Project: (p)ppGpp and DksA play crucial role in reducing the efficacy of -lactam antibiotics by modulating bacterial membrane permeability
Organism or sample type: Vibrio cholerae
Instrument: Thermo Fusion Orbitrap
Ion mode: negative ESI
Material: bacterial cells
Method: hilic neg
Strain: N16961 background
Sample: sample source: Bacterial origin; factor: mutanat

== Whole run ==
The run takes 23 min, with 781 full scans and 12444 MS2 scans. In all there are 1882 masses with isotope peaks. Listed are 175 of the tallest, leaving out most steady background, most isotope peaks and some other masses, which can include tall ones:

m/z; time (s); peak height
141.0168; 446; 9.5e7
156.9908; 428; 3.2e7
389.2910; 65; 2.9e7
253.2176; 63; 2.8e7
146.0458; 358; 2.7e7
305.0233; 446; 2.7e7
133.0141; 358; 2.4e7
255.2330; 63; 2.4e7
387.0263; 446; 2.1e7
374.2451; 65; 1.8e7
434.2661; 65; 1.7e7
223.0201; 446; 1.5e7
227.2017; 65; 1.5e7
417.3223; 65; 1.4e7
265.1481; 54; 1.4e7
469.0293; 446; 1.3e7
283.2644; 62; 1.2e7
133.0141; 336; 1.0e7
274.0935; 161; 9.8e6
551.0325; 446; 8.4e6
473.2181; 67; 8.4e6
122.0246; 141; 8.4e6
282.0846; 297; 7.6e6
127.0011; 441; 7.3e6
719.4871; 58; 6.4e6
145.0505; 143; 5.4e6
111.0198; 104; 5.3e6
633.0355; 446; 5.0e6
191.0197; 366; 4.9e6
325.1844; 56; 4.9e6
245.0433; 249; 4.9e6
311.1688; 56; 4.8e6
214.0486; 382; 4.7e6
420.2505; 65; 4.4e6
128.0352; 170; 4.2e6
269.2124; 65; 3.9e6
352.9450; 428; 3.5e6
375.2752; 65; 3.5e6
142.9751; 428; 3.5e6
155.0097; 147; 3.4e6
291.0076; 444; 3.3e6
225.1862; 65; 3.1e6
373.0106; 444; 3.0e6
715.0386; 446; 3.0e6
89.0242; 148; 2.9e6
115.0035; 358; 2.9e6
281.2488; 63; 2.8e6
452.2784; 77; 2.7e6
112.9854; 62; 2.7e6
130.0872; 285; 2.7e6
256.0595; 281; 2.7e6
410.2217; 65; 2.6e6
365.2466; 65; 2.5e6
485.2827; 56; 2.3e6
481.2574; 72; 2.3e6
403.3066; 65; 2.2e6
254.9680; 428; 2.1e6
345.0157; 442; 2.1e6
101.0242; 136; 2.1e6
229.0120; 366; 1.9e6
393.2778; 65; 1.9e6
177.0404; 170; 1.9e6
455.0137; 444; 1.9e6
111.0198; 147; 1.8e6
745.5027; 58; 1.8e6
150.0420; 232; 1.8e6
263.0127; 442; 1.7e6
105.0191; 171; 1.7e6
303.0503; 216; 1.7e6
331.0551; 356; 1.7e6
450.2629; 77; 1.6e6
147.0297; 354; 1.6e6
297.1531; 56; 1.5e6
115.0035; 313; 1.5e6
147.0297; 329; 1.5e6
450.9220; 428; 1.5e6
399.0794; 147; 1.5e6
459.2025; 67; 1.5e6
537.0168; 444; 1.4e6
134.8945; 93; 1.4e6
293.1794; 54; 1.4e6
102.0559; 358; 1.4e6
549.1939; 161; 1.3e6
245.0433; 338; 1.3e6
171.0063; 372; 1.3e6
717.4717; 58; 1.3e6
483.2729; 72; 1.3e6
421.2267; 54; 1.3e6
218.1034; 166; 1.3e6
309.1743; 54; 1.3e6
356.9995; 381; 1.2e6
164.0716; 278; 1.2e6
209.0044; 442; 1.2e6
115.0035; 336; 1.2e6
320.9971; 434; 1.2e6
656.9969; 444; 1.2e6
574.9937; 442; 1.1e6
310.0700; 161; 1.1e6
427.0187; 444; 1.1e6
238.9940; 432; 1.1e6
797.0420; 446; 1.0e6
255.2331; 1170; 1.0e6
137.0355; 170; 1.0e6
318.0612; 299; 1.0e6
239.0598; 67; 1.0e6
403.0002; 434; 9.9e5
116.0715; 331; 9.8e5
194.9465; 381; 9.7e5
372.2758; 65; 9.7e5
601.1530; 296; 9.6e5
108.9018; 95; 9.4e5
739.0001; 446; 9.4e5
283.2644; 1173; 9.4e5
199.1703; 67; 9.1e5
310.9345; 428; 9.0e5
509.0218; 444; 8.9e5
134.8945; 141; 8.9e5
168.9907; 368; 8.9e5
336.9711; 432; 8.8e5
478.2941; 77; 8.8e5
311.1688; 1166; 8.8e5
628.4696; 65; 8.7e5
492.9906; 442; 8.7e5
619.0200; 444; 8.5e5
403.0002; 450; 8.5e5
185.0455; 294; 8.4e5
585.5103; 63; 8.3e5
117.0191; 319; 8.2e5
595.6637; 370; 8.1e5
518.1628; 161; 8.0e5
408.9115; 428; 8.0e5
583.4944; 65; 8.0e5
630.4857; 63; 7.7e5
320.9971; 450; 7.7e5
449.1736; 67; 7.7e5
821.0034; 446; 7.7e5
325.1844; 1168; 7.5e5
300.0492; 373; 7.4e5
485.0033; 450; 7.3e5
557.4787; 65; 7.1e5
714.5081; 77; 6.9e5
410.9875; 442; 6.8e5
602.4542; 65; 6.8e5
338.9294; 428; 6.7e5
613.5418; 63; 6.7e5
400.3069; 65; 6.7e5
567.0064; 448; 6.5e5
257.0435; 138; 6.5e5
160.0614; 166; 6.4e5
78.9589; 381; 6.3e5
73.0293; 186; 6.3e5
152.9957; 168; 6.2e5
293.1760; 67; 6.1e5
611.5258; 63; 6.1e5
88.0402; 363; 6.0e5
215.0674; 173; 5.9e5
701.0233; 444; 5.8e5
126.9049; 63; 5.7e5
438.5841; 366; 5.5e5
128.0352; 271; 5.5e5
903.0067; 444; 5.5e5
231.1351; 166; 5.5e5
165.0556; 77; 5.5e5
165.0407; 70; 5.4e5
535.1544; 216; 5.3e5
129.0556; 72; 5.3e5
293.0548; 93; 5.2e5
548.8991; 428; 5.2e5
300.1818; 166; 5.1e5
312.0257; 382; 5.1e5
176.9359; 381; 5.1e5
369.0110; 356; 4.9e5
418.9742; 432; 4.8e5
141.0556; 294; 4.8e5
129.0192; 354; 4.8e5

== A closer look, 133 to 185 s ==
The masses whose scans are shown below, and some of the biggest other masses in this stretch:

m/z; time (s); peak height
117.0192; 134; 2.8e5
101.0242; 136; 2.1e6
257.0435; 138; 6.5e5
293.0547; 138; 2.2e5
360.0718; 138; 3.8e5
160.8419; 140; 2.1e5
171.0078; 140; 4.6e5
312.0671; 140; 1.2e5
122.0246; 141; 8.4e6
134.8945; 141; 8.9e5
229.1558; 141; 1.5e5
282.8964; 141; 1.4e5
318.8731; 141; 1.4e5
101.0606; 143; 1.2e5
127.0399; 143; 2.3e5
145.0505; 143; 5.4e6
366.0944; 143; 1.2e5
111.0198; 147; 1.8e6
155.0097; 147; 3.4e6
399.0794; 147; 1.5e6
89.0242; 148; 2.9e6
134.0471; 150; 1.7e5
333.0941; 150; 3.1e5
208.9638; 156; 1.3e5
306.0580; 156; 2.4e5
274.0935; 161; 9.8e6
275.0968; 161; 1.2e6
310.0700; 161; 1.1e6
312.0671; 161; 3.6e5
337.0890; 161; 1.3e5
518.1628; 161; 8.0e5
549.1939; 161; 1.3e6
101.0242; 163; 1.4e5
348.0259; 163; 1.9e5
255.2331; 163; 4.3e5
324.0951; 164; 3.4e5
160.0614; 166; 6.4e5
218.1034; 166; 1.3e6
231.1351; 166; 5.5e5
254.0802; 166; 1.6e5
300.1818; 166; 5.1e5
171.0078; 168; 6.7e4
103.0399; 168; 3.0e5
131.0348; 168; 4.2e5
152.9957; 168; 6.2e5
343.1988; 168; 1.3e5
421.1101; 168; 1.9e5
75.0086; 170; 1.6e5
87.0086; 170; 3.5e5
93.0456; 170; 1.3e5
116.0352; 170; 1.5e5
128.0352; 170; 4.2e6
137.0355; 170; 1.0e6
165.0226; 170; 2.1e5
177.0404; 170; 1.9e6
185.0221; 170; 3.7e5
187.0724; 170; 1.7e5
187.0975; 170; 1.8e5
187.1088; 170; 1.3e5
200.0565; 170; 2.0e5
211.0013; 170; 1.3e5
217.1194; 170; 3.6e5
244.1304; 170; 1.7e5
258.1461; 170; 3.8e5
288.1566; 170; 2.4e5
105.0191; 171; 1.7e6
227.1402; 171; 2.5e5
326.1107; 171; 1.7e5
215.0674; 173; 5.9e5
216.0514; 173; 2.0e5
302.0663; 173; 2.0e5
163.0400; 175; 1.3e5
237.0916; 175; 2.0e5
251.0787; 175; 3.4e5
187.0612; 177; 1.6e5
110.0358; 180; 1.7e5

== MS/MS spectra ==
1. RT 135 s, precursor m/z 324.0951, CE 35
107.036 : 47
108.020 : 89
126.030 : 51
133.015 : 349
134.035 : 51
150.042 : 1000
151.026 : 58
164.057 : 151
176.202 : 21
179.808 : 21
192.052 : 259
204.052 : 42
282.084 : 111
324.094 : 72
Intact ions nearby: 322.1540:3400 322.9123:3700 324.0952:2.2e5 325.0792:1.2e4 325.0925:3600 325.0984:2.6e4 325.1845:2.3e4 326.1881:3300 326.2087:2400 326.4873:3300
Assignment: Composition C12H14N5O6-; not identified further. (p = 1.00). Class: Purine nucleosides.
Peak formulas, by exact mass: m/z 324.094 precursor | m/z 282.084 C10H12N5O5- (C2H2O lost) | m/z 204.052 C8H6N5O2- | m/z 192.052 C7H6N5O2- | m/z 164.057 C6H6N5O- | m/z 151.026 C5H3N4O2- | m/z 150.042 C5H4N5O- | m/z 134.035 C6H4N3O- | m/z 126.030 C4H4N3O2- | m/z 108.020 C4H2N3O- | m/z 107.036 C4H3N4-

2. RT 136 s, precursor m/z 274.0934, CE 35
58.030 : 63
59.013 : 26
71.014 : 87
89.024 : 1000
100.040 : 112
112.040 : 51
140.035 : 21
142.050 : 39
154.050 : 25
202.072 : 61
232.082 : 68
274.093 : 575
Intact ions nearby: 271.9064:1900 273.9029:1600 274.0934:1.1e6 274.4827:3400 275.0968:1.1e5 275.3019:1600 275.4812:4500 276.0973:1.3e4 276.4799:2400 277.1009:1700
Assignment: Composition C11H16NO7-; not identified further. May be an in-source fragment. (p = 1.00).
Peak formulas, by exact mass: m/z 274.093 precursor | m/z 232.082 C9H14NO6- (C2H2O lost) | m/z 202.072 C8H12NO5- (C3H4O2 lost) | m/z 112.040 C5H6NO2- | m/z 100.040 C4H6NO2- | m/z 89.024 C3H5O3- | m/z 71.014 C3H3O2- | m/z 58.030 C2H4NO-

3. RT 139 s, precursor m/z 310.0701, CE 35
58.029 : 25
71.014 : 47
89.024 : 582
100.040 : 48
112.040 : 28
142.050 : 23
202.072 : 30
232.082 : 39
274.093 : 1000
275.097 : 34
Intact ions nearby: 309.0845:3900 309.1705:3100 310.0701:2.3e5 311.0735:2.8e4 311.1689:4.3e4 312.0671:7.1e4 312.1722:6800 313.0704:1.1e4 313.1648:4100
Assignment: Elutes with scan 2, and together they fit one molecule, C11H17NO7, as [M-H]- there and [M+Cl]- here. That would make the ion C11H17ClNO7-.
Peak formulas, by exact mass: m/z 274.093 C11H16NO7- (HCl lost) | m/z 100.040 C4H6NO2- | m/z 89.024 C3H5O3- | m/z 71.014 C3H3O2-
Ranked candidates for C11H17NO7 [M+Cl]-: 0.48 CC(O)=NC1C2OCC(O2)C(O)C1OC(C)C(=O)O | 0.03 CC(=O)NC1C2COC(O2)C(O)C1OC(C)C(=O)O | 0.49 other

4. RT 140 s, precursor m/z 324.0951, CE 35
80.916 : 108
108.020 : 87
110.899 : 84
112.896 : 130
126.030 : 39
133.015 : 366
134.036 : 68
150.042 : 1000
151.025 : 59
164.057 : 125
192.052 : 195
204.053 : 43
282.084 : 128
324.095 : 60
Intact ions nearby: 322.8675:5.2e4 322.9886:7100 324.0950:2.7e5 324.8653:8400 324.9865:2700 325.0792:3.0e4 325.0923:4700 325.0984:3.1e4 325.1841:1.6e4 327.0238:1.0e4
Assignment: Composition C12H14N5O6-; not identified further. (p = 1.00). Class: Purine nucleosides.
Peak formulas, by exact mass: m/z 324.095 precursor | m/z 282.084 C10H12N5O5- (C2H2O lost) | m/z 204.053 C8H6N5O2- | m/z 192.052 C7H6N5O2- | m/z 164.057 C6H6N5O- | m/z 151.025 C5H3N4O2- | m/z 150.042 C5H4N5O- | m/z 134.036 C6H4N3O- | m/z 108.020 C4H2N3O-

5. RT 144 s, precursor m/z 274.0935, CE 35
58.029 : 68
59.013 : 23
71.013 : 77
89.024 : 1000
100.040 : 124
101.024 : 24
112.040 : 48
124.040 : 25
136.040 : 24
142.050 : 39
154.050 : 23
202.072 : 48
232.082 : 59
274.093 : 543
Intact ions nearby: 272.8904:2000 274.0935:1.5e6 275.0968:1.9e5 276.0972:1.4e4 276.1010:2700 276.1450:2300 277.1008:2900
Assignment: Comes out with scan 3, and together they fit one molecule, C11H17NO7, as [M+Cl]- there and [M-H]- here. The ion is then C11H16NO7-.
Peak formulas, by exact mass: m/z 274.093 precursor | m/z 232.082 C9H14NO6- (C2H2O lost) | m/z 202.072 C8H12NO5- (C3H4O2 lost) | m/z 112.040 C5H6NO2- | m/z 100.040 C4H6NO2- | m/z 89.024 C3H5O3- | m/z 71.013 C3H3O2- | m/z 58.029 C2H4NO-

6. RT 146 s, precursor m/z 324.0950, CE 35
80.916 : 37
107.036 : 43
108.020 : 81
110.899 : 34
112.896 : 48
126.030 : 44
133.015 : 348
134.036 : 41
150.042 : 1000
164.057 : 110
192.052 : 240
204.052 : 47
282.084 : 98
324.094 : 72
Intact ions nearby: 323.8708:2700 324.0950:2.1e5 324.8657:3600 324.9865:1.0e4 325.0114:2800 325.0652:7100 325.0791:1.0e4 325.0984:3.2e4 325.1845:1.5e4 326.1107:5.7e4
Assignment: Composition C12H14N5O6-; not identified further. (p = 1.00).
Peak formulas, by exact mass: m/z 324.094 precursor | m/z 282.084 C10H12N5O5- (C2H2O lost) | m/z 204.052 C8H6N5O2- | m/z 192.052 C7H6N5O2- | m/z 164.057 C6H6N5O- | m/z 150.042 C5H4N5O- | m/z 134.036 C6H4N3O- | m/z 126.030 C4H4N3O2- | m/z 108.020 C4H2N3O- | m/z 107.036 C4H3N4-

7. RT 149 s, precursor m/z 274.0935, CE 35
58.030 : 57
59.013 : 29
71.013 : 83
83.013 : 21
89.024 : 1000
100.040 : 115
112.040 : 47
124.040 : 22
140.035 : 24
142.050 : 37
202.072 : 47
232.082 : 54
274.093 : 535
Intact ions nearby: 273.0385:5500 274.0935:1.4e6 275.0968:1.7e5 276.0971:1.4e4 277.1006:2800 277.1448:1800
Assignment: Elutes with scan 3, and the two masses fit one molecule, C11H17NO7, as [M+Cl]- there and [M-H]- here. That would make the ion C11H16NO7-.
Peak formulas, by exact mass: m/z 274.093 precursor | m/z 232.082 C9H14NO6- (C2H2O lost) | m/z 202.072 C8H12NO5- (C3H4O2 lost) | m/z 112.040 C5H6NO2- | m/z 100.040 C4H6NO2- | m/z 89.024 C3H5O3- | m/z 71.013 C3H3O2- | m/z 58.030 C2H4NO-

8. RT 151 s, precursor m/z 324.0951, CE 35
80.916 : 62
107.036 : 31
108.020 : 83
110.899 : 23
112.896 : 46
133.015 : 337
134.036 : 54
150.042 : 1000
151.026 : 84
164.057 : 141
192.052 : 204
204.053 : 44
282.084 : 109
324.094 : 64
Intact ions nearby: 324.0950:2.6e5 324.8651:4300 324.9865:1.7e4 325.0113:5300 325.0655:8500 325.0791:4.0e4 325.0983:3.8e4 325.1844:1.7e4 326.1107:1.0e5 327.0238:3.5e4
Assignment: Ion C12H14N5O6-, likely [M-H]- of C12H15N5O6; structure open. (p = 0.99). Class: Purine nucleosides.
Peak formulas, by exact mass: m/z 324.094 precursor | m/z 282.084 C10H12N5O5- (C2H2O lost) | m/z 204.053 C8H6N5O2- | m/z 192.052 C7H6N5O2- | m/z 164.057 C6H6N5O- | m/z 151.026 C5H3N4O2- | m/z 150.042 C5H4N5O- | m/z 134.036 C6H4N3O- | m/z 108.020 C4H2N3O-
Ranked candidates for C12H15N5O6 [M-H]-: 0.24 CC(=O)NC1=NC(=O)C2N=CN(C3OC(CO)C(O)C3O)C2=N1 | 0.04 CC(=O)OCC1OC(n2cnc3c(=O)[nH]c(N)nc32)C(O)C1O | 0.72 other

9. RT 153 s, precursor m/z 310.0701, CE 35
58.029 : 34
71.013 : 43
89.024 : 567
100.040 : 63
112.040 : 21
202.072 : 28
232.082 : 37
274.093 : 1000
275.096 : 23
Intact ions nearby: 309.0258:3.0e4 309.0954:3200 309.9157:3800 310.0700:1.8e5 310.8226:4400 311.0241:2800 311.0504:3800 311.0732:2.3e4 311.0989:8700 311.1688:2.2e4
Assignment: This mass peaks at the same time as that of scan 2, and together they fit one molecule, C11H17NO7, as [M-H]- there and [M+Cl]- here. So this ion is probably C11H17ClNO7-.
Peak formulas, by exact mass: m/z 274.093 C11H16NO7- (HCl lost) | m/z 100.040 C4H6NO2- | m/z 89.024 C3H5O3- | m/z 71.013 C3H3O2-
Ranked candidates for C11H17NO7 [M+Cl]-: 0.48 CC(O)=NC1C2OCC(O2)C(O)C1OC(C)C(=O)O | 0.03 CC(=O)NC1C2COC(O2)C(O)C1OC(C)C(=O)O | 0.49 other

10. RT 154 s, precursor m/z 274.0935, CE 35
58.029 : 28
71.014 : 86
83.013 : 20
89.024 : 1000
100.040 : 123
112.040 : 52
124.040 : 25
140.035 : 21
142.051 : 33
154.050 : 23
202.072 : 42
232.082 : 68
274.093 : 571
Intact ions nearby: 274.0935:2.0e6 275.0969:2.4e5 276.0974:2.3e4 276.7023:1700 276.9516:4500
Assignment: This mass peaks at the same time as that of scan 3, and the two masses fit one molecule, C11H17NO7, as [M+Cl]- there and [M-H]- here. The ion is then C11H16NO7-.
Peak formulas, by exact mass: m/z 274.093 precursor | m/z 232.082 C9H14NO6- (C2H2O lost) | m/z 202.072 C8H12NO5- (C3H4O2 lost) | m/z 112.040 C5H6NO2- | m/z 100.040 C4H6NO2- | m/z 89.024 C3H5O3- | m/z 71.014 C3H3O2-

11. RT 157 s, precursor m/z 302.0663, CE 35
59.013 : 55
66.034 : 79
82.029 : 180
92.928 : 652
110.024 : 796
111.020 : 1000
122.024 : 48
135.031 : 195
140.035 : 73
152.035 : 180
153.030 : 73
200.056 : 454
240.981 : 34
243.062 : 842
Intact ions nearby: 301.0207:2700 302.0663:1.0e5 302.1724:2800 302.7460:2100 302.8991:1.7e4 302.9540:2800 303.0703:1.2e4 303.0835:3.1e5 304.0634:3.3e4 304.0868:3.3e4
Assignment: Tentatively Adenosine, Nc1ncnc2c1ncn2C1OC(CO)C(O)C1O or a related isomer (C10H13N5O4, [M+Cl]-). Another ion of the same compound would help confirm this. (p = 0.58).
Peak formulas, by exact mass: m/z 153.030 C6H5N2O3- | m/z 152.035 C7H6NO3- | m/z 135.031 C5H3N4O- | m/z 111.020 C4H3N2O2- | m/z 110.024 C5H4NO2- | m/z 82.029 C4H4NO- | m/z 66.034 C4H4N- | m/z 59.013 C2H3O2-

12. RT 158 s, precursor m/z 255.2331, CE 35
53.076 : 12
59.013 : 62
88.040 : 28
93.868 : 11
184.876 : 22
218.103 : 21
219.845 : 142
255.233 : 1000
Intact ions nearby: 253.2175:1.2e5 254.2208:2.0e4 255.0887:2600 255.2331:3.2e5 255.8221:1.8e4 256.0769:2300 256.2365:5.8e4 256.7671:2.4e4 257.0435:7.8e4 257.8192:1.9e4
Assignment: Ion C16H31O2-, likely [M-H]- of C16H32O2; structure open.

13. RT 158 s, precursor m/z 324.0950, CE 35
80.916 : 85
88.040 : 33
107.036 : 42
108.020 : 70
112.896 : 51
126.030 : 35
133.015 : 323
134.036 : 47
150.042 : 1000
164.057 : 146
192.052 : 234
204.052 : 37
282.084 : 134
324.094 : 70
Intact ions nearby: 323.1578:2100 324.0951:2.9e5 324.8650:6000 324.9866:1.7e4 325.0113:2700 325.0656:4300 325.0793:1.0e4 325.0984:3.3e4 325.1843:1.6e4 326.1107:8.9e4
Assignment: Ion C12H14N5O6-, likely [M-H]- of C12H15N5O6; structure open. (p = 0.99). Class: Purine nucleosides.
Peak formulas, by exact mass: m/z 324.094 precursor | m/z 282.084 C10H12N5O5- (C2H2O lost) | m/z 192.052 C7H6N5O2- | m/z 164.057 C6H6N5O- | m/z 150.042 C5H4N5O- | m/z 134.036 C6H4N3O- | m/z 108.020 C4H2N3O- | m/z 107.036 C4H3N4-
Ranked candidates for C12H15N5O6 [M-H]-: 0.24 CC(=O)NC1=NC(=O)C2N=CN(C3OC(CO)C(O)C3O)C2=N1 | 0.04 CC(=O)OCC1OC(n2cnc3c(=O)[nH]c(N)nc32)C(O)C1O | 0.72 other

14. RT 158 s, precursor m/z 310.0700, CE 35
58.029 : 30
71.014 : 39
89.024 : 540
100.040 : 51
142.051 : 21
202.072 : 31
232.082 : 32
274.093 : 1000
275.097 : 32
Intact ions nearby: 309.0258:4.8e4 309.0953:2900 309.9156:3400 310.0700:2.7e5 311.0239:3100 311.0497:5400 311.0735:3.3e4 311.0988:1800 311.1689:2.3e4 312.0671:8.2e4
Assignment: This mass peaks at the same time as that of scan 2, and together they fit one molecule, C11H17NO7, as [M-H]- there and [M+Cl]- here. The ion is then C11H17ClNO7-.
Peak formulas, by exact mass: m/z 274.093 C11H16NO7- (HCl lost) | m/z 100.040 C4H6NO2- | m/z 89.024 C3H5O3-
Ranked candidates for C11H17NO7 [M+Cl]-: 0.48 CC(O)=NC1C2OCC(O2)C(O)C1OC(C)C(=O)O | 0.03 CC(=O)NC1C2COC(O2)C(O)C1OC(C)C(=O)O | 0.49 other

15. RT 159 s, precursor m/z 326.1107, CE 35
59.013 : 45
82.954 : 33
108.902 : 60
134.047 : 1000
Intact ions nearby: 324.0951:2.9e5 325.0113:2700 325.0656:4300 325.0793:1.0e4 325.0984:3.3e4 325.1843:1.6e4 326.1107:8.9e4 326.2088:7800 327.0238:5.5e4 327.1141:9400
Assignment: [M+CH3COO]- of C10H13N5O4, probably Adenosine, Nc1ncnc2c1ncn2C1OC(CO)C(O)C1O. (p = 0.71).
Peak formulas, by exact mass: m/z 134.047 C5H4N5- deprotonated adenine | m/z 59.013 C2H3O2-
Ranked candidates for C10H13N5O4 [M+CH3COO]-: 0.71 Adenosine, Nc1ncnc2c1ncn2C1OC(CO)C(O)C1O | 0.29 other

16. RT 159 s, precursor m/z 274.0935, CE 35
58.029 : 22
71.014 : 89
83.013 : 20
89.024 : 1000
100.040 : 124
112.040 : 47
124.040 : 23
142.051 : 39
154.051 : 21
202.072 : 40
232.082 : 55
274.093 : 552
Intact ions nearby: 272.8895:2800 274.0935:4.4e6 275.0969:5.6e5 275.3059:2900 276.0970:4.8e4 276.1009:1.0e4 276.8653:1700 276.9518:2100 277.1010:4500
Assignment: This mass peaks at the same time as that of scan 3, and together they fit one molecule, C11H17NO7, as [M+Cl]- there and [M-H]- here. The ion is then C11H16NO7-.
Peak formulas, by exact mass: m/z 274.093 precursor | m/z 232.082 C9H14NO6- (C2H2O lost) | m/z 202.072 C8H12NO5- (C3H4O2 lost) | m/z 112.040 C5H6NO2- | m/z 100.040 C4H6NO2- | m/z 89.024 C3H5O3- | m/z 71.014 C3H3O2-

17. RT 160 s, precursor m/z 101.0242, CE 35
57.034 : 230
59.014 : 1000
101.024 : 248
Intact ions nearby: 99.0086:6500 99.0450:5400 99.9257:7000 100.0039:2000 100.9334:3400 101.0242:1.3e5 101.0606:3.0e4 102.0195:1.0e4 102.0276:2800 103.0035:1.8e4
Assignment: Composition C4H5O3-; not identified further. (p = 0.95).
Peak formulas, by exact mass: m/z 101.024 precursor | m/z 59.014 C2H3O2- (C2H2O lost) | m/z 57.034 C3H5O- (CO2 lost)

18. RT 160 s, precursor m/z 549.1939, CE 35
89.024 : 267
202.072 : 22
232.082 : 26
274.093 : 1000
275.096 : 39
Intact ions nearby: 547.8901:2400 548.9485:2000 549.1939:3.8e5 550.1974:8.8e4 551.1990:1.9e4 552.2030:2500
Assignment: This mass peaks at the same time as that of scan 3, and the two masses fit one molecule, C11H17NO7, as [M+Cl]- there and [2M-H]- here. So this ion is probably C22H33N2O14-.
Peak formulas, by exact mass: m/z 274.093 C11H16NO7- | m/z 89.024 C3H5O3-

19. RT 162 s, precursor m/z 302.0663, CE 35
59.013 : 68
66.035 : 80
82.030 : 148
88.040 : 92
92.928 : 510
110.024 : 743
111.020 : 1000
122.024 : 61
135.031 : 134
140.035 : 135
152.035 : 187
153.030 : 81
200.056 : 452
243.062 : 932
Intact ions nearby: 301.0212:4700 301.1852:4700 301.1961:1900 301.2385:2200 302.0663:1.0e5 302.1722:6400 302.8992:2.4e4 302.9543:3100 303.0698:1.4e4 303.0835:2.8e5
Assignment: Elutes with scan 15, and the two masses fit one molecule, C10H13N5O4, as [M+CH3COO]- there and [M+Cl]- here. [M+Cl]- of C10H13N5O4; best candidate, uncertain: Adenosine, Nc1ncnc2c1ncn2C1OC(CO)C(O)C1O. This scan alone may not settle the call. (p = 0.51).
Peak formulas, by exact mass: m/z 153.030 C6H5N2O3- | m/z 135.031 C5H3N4O- | m/z 111.020 C4H3N2O2- | m/z 110.024 C5H4NO2- | m/z 88.040 C3H6NO2- | m/z 82.030 C4H4NO- | m/z 66.035 C4H4N- | m/z 59.013 C2H3O2-
Ranked candidates for C10H13N5O4 [M+Cl]-: 0.51 Adenosine, Nc1ncnc2c1ncn2C1OC(CO)C(O)C1O | 0.03 Nc1nncc2c1ncn2C1OC(CO)C(O)C1O | 0.46 other

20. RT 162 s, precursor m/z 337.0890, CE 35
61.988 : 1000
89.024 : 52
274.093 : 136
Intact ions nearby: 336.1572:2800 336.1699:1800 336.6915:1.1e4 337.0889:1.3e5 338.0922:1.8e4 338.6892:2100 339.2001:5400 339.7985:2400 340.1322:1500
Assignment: This mass peaks at the same time as that of scan 3, and together they fit one molecule, C11H17NO7, as [M+Cl]- there and [M+NO3]- here. That would make the ion C11H17N2O10-.
Peak formulas, by exact mass: m/z 89.024 C3H5O3-

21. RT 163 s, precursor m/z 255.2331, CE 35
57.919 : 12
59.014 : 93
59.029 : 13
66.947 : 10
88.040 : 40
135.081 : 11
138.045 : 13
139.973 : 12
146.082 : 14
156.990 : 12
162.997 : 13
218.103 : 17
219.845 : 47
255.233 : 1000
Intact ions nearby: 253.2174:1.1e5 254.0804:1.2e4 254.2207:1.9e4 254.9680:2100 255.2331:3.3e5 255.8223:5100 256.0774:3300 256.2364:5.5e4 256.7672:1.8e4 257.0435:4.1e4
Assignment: Ion C16H31O2-, likely [M-H]- of C16H32O2; structure open.

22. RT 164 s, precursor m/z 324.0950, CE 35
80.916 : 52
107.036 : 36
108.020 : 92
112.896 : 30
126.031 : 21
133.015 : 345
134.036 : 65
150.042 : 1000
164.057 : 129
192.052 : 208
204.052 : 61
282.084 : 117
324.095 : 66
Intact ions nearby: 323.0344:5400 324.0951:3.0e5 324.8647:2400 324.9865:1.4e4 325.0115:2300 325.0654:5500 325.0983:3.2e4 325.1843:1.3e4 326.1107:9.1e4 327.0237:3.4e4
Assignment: Ion C12H14N5O6-, likely [M-H]- of C12H15N5O6; structure open. (p = 0.99). Class: Purine nucleosides.
Peak formulas, by exact mass: m/z 324.095 precursor | m/z 204.052 C8H6N5O2- | m/z 192.052 C7H6N5O2- | m/z 164.057 C6H6N5O- | m/z 150.042 C5H4N5O- | m/z 134.036 C6H4N3O- | m/z 108.020 C4H2N3O-
Ranked candidates for C12H15N5O6 [M-H]-: 0.24 CC(=O)NC1=NC(=O)C2N=CN(C3OC(CO)C(O)C3O)C2=N1 | 0.04 CC(=O)OCC1OC(n2cnc3c(=O)[nH]c(N)nc32)C(O)C1O | 0.72 other

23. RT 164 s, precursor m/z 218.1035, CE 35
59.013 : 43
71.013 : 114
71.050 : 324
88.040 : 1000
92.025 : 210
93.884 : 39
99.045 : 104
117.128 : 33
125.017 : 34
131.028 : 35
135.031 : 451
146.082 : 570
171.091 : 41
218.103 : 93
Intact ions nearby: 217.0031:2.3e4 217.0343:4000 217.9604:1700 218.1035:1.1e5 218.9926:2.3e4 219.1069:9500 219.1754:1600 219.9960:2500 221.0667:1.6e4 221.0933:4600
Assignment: Ion C9H16NO5-, likely [M-H]- of C9H17NO5; structure open. (p = 0.99).
Peak formulas, by exact mass: m/z 218.103 precursor | m/z 146.082 C6H12NO3- (C3H4O2 lost) | m/z 99.045 C5H7O2- | m/z 88.040 C3H6NO2- | m/z 71.050 C4H7O- | m/z 71.013 C3H3O2- | m/z 59.013 C2H3O2-

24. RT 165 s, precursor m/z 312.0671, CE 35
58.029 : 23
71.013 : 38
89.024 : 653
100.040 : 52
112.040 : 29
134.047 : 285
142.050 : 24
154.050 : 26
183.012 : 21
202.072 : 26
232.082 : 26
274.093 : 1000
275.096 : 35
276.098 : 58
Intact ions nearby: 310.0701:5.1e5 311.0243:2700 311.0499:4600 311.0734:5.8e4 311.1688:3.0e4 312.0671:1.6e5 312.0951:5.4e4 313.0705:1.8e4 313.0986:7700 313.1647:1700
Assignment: Ion C11H17ClNO7-, likely [M+Cl]- of C11H17NO7; structure open. What was isolated is the M+2 isotope of that ion. (p = 0.84)

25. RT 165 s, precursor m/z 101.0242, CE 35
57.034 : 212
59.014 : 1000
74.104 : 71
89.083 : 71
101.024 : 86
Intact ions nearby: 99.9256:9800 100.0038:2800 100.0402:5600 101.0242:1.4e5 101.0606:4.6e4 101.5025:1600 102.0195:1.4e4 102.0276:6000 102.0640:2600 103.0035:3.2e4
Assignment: Composition C4H5O3-; not identified further. (p = 0.92).
Peak formulas, by exact mass: m/z 101.024 precursor | m/z 59.014 C2H3O2- (C2H2O lost) | m/z 57.034 C3H5O- (CO2 lost)

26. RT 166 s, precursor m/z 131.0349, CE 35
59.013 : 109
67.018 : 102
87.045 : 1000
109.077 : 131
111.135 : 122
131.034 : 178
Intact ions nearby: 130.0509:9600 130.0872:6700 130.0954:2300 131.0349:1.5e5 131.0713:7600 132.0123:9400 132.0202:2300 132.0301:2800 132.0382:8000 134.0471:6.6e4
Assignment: Composition C5H7O4-; not identified further. (p = 1.00).
Peak formulas, by exact mass: m/z 131.034 precursor | m/z 87.045 C4H7O2- (CO2 lost) | m/z 67.018 C4H3O- (CH2O2 + H2O lost) | m/z 59.013 C2H3O2- (C3H4O2 lost)

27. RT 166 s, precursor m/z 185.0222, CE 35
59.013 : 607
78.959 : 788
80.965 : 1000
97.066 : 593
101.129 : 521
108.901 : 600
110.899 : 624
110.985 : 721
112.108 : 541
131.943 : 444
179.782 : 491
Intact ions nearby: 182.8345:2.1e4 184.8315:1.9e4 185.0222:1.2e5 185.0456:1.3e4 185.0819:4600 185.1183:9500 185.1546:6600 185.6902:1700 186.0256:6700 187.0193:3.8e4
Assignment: Reads as inorganic or metal-containing ion. (p = 0.65)

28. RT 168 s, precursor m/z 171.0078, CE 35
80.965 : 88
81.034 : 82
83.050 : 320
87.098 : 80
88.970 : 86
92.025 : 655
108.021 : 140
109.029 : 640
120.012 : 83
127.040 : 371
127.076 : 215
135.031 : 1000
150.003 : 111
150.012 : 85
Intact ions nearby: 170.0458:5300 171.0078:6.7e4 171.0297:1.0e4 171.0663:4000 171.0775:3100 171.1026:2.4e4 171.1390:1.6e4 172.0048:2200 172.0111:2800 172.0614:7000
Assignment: Best ion formula, uncertain: C5H4ClN4O-.

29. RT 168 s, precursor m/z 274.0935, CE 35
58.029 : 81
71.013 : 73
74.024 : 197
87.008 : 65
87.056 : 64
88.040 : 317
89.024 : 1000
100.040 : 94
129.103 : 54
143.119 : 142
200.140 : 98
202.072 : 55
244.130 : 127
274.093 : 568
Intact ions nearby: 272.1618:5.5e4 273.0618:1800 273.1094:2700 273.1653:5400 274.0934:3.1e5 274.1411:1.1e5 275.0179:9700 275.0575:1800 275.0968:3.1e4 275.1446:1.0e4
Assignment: This mass peaks at the same time as that of scan 3, and the two masses fit one molecule, C11H17NO7, as [M+Cl]- there and [M-H]- here. The ion is then C11H16NO7-.
Peak formulas, by exact mass: m/z 274.093 precursor | m/z 202.072 C8H12NO5- (C3H4O2 lost) | m/z 100.040 C4H6NO2- | m/z 89.024 C3H5O3- | m/z 88.040 C3H6NO2- | m/z 87.008 C3H3O3- | m/z 74.024 C2H4NO2- | m/z 71.013 C3H3O2- | m/z 58.029 C2H4NO-

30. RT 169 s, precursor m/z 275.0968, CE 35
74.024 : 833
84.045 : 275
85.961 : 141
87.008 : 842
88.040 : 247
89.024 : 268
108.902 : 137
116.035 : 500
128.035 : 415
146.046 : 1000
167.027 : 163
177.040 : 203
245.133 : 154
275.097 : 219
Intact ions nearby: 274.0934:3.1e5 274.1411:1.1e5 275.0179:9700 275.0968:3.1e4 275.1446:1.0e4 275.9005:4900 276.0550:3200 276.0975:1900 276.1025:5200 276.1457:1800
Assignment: Best ion formula, uncertain: C11H16NO7-. What was isolated is the M+1 isotope of that ion. (p = 0.79)

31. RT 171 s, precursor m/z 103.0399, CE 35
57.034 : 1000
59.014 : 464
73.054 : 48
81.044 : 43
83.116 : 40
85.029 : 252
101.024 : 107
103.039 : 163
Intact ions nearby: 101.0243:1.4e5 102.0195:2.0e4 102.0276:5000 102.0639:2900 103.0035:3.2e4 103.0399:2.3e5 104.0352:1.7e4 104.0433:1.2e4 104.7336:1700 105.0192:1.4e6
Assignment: Composition C4H7O3-; not identified further. (p = 1.00).
Peak formulas, by exact mass: m/z 103.039 precursor | m/z 85.029 C4H5O2- (H2O lost) | m/z 59.014 C2H3O2- (C2H4O lost) | m/z 57.034 C3H5O- (CH2O2 lost)

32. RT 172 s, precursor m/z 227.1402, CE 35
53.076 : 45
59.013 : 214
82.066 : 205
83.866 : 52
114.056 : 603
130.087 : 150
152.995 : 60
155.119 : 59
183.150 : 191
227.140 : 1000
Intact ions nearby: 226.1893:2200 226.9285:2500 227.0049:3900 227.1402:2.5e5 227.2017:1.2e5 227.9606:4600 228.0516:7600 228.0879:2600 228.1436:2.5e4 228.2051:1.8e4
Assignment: Ion C11H19N2O3-, likely [M-H]- of C11H20N2O3; structure open. (p = 0.96). Class: Carboxylic acids and derivatives.
Peak formulas, by exact mass: m/z 227.140 precursor | m/z 183.150 C10H19N2O- (CO2 lost) | m/z 155.119 C8H15N2O- (C3H4O2 lost) | m/z 130.087 C6H12NO2- (C5H7NO lost) | m/z 114.056 C5H8NO2- | m/z 82.066 C5H8N- | m/z 59.013 C2H3O2-

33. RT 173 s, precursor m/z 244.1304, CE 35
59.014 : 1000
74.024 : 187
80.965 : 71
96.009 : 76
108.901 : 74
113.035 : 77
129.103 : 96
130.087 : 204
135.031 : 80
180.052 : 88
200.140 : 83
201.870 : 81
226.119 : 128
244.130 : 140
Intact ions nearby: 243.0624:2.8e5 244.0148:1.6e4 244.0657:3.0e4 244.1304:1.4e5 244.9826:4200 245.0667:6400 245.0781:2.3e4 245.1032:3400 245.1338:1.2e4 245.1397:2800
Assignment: Ion C10H18N3O4-, likely [M-H]- of C10H19N3O4; structure open. (p = 0.87).
Peak formulas, by exact mass: m/z 244.130 precursor | m/z 226.119 C10H16N3O3- (H2O lost) | m/z 200.140 C9H18N3O2- (CO2 lost) | m/z 130.087 C6H12NO2- | m/z 129.103 C6H13N2O- | m/z 113.035 C4H5N2O2- | m/z 96.009 C4H2NO2- | m/z 74.024 C2H4NO2- | m/z 59.014 C2H3O2-

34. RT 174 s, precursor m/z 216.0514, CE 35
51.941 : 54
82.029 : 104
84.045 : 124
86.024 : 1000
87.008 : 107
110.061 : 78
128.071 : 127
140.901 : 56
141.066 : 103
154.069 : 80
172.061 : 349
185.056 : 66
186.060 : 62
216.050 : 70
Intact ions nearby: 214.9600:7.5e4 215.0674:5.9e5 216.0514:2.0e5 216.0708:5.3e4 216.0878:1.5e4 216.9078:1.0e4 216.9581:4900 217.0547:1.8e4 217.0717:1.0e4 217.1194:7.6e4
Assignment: Ion C8H10NO6-, likely [M-H]- of C8H11NO6; structure open. (p = 0.96). Class: Carboxylic acids and derivatives.
Peak formulas, by exact mass: m/z 216.050 precursor | m/z 172.061 C7H10NO4- (CO2 lost) | m/z 128.071 C6H10NO2- (C2O4 lost) | m/z 110.061 C6H8NO- | m/z 87.008 C3H3O3- | m/z 86.024 C3H4NO2- | m/z 84.045 C4H6NO- | m/z 82.029 C4H4NO-
Ranked candidates for C8H11NO6 [M-H]-: 0.34 2-(2-oxopropanoylamino)pentanedioic acid, CC(=O)C(=O)NC(CCC(=O)O)C(=O)O | 0.13 O=C(O)CCCNC(=O)C(=O)CC(=O)O (in silico) | 0.53 other

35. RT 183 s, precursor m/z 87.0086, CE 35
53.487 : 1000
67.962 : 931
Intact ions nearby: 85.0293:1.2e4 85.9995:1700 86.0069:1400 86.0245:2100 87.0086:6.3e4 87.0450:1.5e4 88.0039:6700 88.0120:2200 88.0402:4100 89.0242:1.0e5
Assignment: Best ion formula, uncertain: C3H3O3-. Another ion of the same compound would help confirm this. Some main peaks are unassigned, so the spectrum may be mixed.

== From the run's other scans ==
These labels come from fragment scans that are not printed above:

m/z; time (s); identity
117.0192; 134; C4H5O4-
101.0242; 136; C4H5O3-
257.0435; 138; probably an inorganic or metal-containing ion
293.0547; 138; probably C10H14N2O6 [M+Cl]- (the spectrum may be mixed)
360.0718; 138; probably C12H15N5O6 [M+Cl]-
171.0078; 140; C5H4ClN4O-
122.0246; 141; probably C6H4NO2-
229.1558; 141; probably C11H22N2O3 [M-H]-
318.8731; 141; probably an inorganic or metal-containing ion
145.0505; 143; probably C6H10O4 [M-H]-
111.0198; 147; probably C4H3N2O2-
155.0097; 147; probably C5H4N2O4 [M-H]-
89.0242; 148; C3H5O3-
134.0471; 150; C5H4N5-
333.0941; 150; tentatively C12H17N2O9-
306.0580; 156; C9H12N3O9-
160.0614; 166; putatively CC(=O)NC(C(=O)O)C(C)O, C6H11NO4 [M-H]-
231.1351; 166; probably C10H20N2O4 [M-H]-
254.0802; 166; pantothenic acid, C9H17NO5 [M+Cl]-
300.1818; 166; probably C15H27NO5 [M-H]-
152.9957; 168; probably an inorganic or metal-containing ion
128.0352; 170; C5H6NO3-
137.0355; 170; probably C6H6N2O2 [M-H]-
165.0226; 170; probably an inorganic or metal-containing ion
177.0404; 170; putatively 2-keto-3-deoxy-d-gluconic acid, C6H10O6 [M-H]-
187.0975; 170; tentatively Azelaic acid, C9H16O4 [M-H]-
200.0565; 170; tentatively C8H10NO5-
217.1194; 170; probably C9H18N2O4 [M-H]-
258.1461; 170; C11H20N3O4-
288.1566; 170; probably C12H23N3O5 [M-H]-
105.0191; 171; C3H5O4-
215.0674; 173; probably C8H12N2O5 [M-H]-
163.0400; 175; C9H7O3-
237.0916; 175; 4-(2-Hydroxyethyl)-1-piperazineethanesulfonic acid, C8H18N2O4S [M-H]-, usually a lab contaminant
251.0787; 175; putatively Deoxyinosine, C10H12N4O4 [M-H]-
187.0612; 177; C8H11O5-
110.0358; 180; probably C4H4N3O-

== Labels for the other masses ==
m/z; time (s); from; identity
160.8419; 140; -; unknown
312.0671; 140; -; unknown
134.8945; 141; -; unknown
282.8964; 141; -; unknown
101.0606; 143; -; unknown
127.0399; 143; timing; probably [M-H-H2O]- of the molecule that gives 145.0505 (C6H10O4)
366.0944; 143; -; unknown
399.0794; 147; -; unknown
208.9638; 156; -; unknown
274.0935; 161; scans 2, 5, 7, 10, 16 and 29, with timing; probably [M-H]- of the molecule that gives 310.0700 (C11H17NO7)
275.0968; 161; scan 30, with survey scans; probably an isotope peak of 274.0935
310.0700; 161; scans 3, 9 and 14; probably C11H17NO7 [M+Cl]-
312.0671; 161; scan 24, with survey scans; probably an isotope peak of 310.0700
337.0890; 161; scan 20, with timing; probably [M+NO3]- of the molecule that gives 310.0700 (C11H17NO7)
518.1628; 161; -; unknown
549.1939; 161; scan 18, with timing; probably [2M-H]- of the molecule that gives 310.0700 (C11H17NO7)
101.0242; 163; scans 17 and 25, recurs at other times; C4H5O3- (perhaps background, or a peak's tail)
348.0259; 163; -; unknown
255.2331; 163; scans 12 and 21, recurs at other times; probably C16H32O2 [M-H]- (perhaps background, or a peak's tail)
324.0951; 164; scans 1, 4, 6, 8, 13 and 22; probably C12H15N5O6 [M-H]-
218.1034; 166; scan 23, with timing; probably [M-H]- of the molecule that gives 254.0802 (pantothenic acid)
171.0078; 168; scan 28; tentatively C5H4ClN4O-
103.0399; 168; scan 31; C4H7O3-
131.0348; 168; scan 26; C5H7O4-
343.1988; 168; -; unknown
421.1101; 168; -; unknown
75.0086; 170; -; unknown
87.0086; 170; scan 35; tentatively C3H3O3- (the spectrum may be mixed)
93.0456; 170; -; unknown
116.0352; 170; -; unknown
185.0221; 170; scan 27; probably an inorganic or metal-containing ion
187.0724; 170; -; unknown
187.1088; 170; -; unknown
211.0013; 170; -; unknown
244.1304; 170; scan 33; probably C10H19N3O4 [M-H]-
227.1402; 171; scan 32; probably C11H20N2O3 [M-H]-
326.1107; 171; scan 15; likely Adenosine, C10H13N5O4 [M+CH3COO]-
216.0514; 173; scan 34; probably C8H11NO6 [M-H]-
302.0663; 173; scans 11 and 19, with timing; probably [M+Cl]- of the molecule that gives 326.1107 (likely Adenosine)

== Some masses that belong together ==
- At 143 s, 2 masses probably come from one molecule, C6H10O4: 145.0505 [M-H]- and 127.0399 [M-H-H2O]-.
- At 161 s, 4 masses probably come from one molecule, C11H17NO7: 310.0700 [M+Cl]-, 274.0935 [M-H]-, 337.0890 [M+NO3]- and 549.1939 [2M-H]-.
- At 166 s, 2 masses probably come from one molecule, pantothenic acid (C9H17NO5): 254.0802 [M+Cl]- and 218.1034 [M-H]-.
- At 171 s, 2 masses probably come from one molecule, likely Adenosine (C10H13N5O4): 326.1107 [M+CH3COO]- and 302.0663 [M+Cl]-.